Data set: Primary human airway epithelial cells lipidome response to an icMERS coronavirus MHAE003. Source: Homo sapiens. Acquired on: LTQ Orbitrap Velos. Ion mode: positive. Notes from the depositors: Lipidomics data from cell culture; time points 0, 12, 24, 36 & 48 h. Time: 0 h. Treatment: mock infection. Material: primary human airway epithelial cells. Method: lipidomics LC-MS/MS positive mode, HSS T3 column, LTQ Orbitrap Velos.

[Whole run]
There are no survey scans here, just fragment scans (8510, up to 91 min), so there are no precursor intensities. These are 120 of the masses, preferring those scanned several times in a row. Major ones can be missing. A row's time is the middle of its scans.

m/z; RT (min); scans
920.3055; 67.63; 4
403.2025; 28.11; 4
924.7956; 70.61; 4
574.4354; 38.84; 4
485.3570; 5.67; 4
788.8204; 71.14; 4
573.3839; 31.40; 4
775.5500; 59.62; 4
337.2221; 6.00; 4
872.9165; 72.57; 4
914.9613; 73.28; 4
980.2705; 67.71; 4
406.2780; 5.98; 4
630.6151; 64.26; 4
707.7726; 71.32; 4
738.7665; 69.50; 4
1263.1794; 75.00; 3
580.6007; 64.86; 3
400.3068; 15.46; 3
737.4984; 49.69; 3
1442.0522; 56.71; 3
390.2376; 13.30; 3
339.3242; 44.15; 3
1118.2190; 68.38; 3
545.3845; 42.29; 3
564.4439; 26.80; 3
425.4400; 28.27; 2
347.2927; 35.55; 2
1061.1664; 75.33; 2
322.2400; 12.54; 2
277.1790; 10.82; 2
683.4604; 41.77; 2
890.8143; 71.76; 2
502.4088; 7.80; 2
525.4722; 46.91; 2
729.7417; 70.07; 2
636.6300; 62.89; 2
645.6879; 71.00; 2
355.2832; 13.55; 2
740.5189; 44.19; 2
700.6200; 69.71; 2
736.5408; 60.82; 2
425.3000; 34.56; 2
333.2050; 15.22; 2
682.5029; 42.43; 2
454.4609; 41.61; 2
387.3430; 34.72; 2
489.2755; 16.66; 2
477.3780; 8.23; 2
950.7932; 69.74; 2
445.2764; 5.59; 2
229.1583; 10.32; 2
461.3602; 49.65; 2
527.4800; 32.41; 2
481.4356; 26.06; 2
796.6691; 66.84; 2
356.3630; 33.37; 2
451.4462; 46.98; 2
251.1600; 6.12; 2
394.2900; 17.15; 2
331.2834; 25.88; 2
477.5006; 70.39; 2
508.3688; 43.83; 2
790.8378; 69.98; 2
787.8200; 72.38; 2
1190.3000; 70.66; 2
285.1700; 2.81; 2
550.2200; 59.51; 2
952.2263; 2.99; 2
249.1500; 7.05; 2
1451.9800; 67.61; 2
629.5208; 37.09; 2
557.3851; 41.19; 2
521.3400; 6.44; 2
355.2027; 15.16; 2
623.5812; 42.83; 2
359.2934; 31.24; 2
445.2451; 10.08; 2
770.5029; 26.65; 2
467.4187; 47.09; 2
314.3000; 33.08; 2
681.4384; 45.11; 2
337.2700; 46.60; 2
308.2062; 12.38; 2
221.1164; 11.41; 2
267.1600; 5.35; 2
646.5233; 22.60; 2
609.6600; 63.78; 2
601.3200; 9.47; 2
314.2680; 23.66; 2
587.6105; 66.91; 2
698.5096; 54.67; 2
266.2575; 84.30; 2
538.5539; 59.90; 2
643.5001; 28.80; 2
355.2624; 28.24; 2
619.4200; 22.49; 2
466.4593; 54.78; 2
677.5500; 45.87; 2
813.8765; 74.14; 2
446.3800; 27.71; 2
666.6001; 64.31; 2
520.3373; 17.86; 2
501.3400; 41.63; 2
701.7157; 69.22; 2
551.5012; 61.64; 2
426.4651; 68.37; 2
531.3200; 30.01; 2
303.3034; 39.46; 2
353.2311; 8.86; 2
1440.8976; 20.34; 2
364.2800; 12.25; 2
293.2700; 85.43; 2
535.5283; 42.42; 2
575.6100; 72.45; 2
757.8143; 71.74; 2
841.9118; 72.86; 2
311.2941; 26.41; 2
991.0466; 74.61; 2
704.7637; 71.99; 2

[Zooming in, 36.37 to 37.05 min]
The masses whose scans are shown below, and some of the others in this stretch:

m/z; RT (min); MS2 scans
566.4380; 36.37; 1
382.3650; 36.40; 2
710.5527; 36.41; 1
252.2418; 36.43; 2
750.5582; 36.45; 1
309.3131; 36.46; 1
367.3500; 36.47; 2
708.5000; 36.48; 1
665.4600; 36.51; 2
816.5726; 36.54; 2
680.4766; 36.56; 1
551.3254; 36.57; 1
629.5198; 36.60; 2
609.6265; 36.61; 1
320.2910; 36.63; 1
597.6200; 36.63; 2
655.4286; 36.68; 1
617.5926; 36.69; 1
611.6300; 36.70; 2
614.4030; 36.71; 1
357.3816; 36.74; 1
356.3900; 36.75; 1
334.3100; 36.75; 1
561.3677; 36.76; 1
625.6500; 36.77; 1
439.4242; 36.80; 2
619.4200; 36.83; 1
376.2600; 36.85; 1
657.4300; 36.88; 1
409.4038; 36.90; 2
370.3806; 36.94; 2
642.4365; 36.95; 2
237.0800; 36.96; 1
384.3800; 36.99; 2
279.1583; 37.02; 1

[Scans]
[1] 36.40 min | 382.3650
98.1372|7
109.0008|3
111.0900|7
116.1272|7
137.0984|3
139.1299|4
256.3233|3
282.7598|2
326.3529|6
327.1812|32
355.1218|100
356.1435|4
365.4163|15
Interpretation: Composition C24H48NO2+; not identified further. This scan alone may not settle the call. Much of the strong signal is not assigned to this ion.

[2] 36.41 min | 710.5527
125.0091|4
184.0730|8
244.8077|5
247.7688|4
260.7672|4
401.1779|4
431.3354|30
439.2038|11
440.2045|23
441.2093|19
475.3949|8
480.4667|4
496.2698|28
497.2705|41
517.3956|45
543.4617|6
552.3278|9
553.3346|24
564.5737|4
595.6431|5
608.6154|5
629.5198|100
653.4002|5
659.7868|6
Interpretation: Best ion formula, uncertain: C41H76NO8+.
Peaks:
m/z 564.5737 C37H74NO2+ (loss of C4H2O6)
m/z 543.4617 C32H63O6+ (loss of C9H13NO2)
m/z 475.3949 C27H55O6+
m/z 431.3354 C24H47O6+

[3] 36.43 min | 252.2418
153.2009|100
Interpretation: Composition C15H30N3+; not identified further. This scan alone may not settle the call. Much of the strong signal is not assigned to this ion.

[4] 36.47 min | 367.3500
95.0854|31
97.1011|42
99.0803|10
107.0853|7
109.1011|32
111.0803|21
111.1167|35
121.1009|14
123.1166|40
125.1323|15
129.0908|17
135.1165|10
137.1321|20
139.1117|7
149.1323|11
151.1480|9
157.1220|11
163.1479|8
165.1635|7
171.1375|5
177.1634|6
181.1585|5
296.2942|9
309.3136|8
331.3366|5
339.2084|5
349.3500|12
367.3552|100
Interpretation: Fragments with one fitting formula: 165.1635 C12H21+, 163.1479 C12H19+, 151.1480 C11H19+, 149.1323 C11H17+, 137.1321 C10H17+, 135.1165 C10H15+, 125.1323 C9H17+, 123.1166 C9H15+, 121.1009 C9H13+, 111.1167 C8H15+, 109.1011 C8H13+, 107.0853 C8H11+, 97.1011 C7H13+, 95.0854 C7H11+.

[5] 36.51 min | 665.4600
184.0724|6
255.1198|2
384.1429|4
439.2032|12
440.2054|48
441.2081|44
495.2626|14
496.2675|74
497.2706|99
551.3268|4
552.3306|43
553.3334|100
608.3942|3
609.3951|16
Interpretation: Tentative formulas, best first: C38H65O9+, score 0.23.

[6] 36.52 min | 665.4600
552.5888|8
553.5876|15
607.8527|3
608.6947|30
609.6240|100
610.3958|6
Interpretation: Best ion formula, uncertain: C42H64O4P+. What was isolated is the M+2 isotope of that ion.

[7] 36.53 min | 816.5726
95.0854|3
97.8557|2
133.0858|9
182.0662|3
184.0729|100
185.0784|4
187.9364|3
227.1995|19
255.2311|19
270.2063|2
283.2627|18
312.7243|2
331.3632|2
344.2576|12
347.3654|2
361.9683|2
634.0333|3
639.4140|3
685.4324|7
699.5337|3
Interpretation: Tentatively the lipid PS 38:2 (C44H82NO10P, [M+H]+).
Peaks:
m/z 344.2576 C22H34NO2+
m/z 283.2627 C18H35O2+
m/z 255.2311 C16H31O2+
m/z 227.1995 C14H27O2+
m/z 184.0729 C5H15NO4P+

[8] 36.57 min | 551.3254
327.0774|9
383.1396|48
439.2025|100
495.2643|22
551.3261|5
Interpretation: [M+H]+ of C34H47O4P; a weak lead is bis(2,4-ditert-butylphenyl) phenyl phosphate, CC(C)(C)c1ccc(OP(=O)(Oc2ccccc2)Oc2ccc(C(C)(C)C)cc2C(C)(C)C)c(C(C)(C)C)c1 or something close to it. Likely class: Organic phosphoric acids and derivatives.
Possible structures for C34H47O4P [M+H]+ (probability):
bis(2,4-ditert-butylphenyl) phenyl phosphate, CC(C)(C)c1ccc(OP(=O)(Oc2ccccc2)Oc2ccc(C(C)(C)C)cc2C(C)(C)C)c(C(C)(C)C)c1: 0.34
none of these: 0.66
Peaks:
m/z 551.3261 precursor
m/z 495.2643 C30H40O4P+ (loss of C4H8)
m/z 439.2025 C26H32O4P+ (loss of C8H16)
m/z 383.1396 C22H24O4P+ (loss of C12H24)
m/z 327.0774 C18H16O4P+

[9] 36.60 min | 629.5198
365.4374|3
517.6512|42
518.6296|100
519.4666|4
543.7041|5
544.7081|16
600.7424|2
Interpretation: Reads as inorganic or metal-containing ion. This scan alone may not settle the call.

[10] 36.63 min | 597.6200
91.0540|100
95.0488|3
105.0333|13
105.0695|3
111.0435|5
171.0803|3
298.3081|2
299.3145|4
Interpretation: Fragments with one fitting formula: 91.0540 C7H7+. Often a marker: 91.0540 (benzyl or tropylium); isomers are possible. Tentative formulas, best first: C39H81O3+, score 0.30.

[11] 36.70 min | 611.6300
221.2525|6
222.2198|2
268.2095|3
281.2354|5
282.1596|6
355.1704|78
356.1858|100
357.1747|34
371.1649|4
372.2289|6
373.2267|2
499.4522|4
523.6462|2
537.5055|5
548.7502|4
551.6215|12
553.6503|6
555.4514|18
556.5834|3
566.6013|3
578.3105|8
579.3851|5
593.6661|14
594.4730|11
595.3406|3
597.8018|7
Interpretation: Reads as siloxane background ion. This scan alone may not settle the call.

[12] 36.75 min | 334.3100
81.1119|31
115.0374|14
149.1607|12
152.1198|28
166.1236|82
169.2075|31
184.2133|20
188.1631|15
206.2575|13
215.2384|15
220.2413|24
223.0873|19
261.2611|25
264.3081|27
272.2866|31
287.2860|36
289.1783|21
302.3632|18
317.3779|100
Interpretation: Best ion formula, uncertain: C22H40NO+. Much of the strong signal is not assigned to this ion.

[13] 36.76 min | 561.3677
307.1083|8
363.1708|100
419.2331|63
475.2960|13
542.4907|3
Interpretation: Tentative formulas, best first: C35H49N2O4+, score 0.11.

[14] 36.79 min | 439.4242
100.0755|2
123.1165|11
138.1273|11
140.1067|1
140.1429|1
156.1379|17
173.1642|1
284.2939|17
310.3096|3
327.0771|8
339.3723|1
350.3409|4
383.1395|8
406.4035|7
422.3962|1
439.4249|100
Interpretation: [M+H]+ of C27H54N2O2; a weak lead is CCCCCCCCCCCCCCCCCC(=O)NC1CC(C)(C)N(O)C(C)(C)C1 or something close to it. Likely class: Fatty Acyls.
Peaks:
m/z 439.4249 precursor
m/z 422.3962 C27H52NO2+ (loss of NH3)
m/z 350.3409 C23H44NO+ (loss of C4H11NO)
m/z 339.3723 C22H47N2+ (loss of C5H8O2)
m/z 310.3096 C20H40NO+ (loss of C7H15NO)
m/z 284.2939 C18H38NO+ (loss of C9H17NO)
m/z 156.1379 C9H18NO+
m/z 140.1429 C9H18N+
m/z 140.1067 C8H14NO+
m/z 138.1273 C9H16N+
m/z 123.1165 C9H15+
m/z 100.0755 C5H10NO+

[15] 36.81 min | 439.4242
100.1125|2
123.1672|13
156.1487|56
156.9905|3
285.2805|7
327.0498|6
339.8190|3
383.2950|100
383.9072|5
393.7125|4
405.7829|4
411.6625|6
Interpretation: Composition C27H55N2O2+; not identified further. This scan alone may not settle the call. Much of the strong signal is not assigned to this ion.

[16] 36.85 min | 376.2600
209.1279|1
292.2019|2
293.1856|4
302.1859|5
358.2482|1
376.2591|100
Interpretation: [M+H]+ of C21H33N3O3; a weak lead is CC(C)(C)C(=O)Nc1cc(NC(=O)C(C)(C)C)cc(NC(=O)C(C)(C)C)c1 or something close to it. Likely class: Benzene and substituted derivatives.
Possible structures for C21H33N3O3 [M+H]+ (probability):
CC(C)(C)C(=O)Nc1cc(NC(=O)C(C)(C)C)cc(NC(=O)C(C)(C)C)c1: 0.44
none of these: 0.56
Peaks:
m/z 376.2591 precursor
m/z 358.2482 C21H32N3O2+ (loss of H2O)
m/z 302.1859 C17H24N3O2+ (loss of C4H10O)
m/z 293.1856 C16H25N2O3+ (loss of C5H9N)
m/z 292.2019 C16H26N3O2+ (loss of C5H8O)
m/z 209.1279 C11H17N2O2+ (loss of C10H17NO)

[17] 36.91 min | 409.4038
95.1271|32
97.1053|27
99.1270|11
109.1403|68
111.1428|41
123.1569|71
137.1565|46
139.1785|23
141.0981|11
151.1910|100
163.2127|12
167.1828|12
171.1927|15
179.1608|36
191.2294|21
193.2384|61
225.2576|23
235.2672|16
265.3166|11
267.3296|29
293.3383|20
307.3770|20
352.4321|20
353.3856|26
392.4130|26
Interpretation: Composition C27H53O2+; not identified further. This scan alone may not settle the call. Much of the strong signal is not assigned to this ion.

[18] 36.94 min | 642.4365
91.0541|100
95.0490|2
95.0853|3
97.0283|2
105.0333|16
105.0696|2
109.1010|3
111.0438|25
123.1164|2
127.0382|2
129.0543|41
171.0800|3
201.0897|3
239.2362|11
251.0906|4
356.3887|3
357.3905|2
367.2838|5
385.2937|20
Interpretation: Ion C38H60NO7+, likely [M+NH4]+ of C38H56O7; structure open.
Peaks:
m/z 385.2937 C22H41O5+
m/z 367.2838 C22H39O4+
m/z 239.2362 C16H31O+
m/z 129.0543 C6H9O3+
m/z 111.0438 C6H7O2+
m/z 105.0333 C7H5O+
m/z 91.0541 C7H7+

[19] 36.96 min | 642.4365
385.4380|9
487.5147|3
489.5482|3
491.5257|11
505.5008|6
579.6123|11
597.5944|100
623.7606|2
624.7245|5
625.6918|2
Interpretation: Best ion formula, uncertain: C38H60NO7+. This scan alone may not settle the call. Much of the strong signal is not assigned to this ion.

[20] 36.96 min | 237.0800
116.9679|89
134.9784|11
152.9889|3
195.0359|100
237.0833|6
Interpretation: Reads as inorganic or metal-containing ion.

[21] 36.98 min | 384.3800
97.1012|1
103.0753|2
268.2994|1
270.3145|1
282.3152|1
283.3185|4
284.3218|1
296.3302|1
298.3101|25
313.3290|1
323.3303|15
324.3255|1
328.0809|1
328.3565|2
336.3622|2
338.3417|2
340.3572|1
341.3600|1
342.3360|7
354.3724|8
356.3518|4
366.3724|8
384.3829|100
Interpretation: Best ion formula, uncertain: C24H50NO2+.
Peaks:
m/z 384.3829 precursor
m/z 366.3724 C24H48NO+ (loss of H2O)
m/z 356.3518 C22H46NO2+ (loss of C2H4)
m/z 354.3724 C23H48NO+ (loss of CH2O)
m/z 342.3360 C21H44NO2+ (loss of C3H6)
m/z 340.3572 C22H46NO+ (loss of C2H4O)
m/z 338.3417 C22H44NO+ (loss of C2H6O)
m/z 336.3622 C23H46N+ (loss of CH4O2)
m/z 328.3565 C21H46NO+ (loss of C3H4O)
m/z 324.3255 C21H42NO+ (loss of C3H8O)
m/z 323.3303 C22H43O+ (loss of C2H7NO)
m/z 298.3101 C19H40NO+ (loss of C5H10O)
m/z 282.3152 C19H40N+ (loss of C5H10O2)
m/z 103.0753 C5H11O2+

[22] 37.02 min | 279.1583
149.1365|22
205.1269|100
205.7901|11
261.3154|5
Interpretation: Best ion formula, uncertain: C16H23O4+. Much of the strong signal is not assigned to this ion.

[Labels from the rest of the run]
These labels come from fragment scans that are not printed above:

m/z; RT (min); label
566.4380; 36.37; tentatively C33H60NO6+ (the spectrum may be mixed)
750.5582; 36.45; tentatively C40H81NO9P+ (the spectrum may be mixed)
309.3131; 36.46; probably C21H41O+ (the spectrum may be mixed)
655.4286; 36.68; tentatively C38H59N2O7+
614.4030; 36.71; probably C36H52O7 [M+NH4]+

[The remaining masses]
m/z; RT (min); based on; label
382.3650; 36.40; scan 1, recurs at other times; probably C24H48NO2+ (the spectrum may be mixed) (perhaps background, or a peak's tail)
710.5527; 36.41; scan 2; tentatively C41H76NO8+
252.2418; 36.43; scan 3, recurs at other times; probably C15H30N3+ (the spectrum may be mixed) (perhaps background, or a peak's tail)
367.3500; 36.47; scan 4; not assigned
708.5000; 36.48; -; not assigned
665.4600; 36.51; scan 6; perhaps an isotope peak of C42H64O4P+
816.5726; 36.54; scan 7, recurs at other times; tentatively PS 38:2, C44H82NO10P [M+H]+ (perhaps background, or a peak's tail)
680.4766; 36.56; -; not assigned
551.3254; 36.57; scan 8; tentatively bis(2,4-ditert-butylphenyl) phenyl phosphate or an isomer, C34H47O4P [M+H]+, usually a lab contaminant
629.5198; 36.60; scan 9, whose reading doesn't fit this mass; not assigned
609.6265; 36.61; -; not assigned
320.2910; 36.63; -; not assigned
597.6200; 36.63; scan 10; not assigned
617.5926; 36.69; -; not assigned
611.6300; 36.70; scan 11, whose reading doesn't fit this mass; not assigned
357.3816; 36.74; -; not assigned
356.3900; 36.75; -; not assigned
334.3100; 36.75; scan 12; tentatively C22H40NO+ (the spectrum may be mixed)
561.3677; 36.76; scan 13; not assigned
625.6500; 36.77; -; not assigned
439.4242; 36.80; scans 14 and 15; tentatively CCCCCCCCCCCCCCCCCC(=O)NC1CC(C)(C)N(O)C(C)(C)C1 or an isomer, C27H54N2O2 [M+H]+, usually a lab contaminant
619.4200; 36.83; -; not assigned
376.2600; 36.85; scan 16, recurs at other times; tentatively CC(C)(C)C(=O)Nc1cc(NC(=O)C(C)(C)C)cc(NC(=O)C(C)(C)C)c1 or an isomer, C21H33N3O3 [M+H]+, usually a lab contaminant (perhaps background, or a peak's tail)
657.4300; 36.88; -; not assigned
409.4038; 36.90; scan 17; probably C27H53O2+ (the spectrum may be mixed)
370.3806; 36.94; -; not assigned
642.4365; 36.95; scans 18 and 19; probably C38H56O7 [M+NH4]+
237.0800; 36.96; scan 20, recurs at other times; probably an inorganic or metal-containing ion (perhaps background, or a peak's tail)
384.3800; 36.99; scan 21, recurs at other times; tentatively C24H50NO2+ (perhaps background, or a peak's tail)
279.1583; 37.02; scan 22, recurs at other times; tentatively C16H23O4+ (the spectrum may be mixed) (perhaps background, or a peak's tail)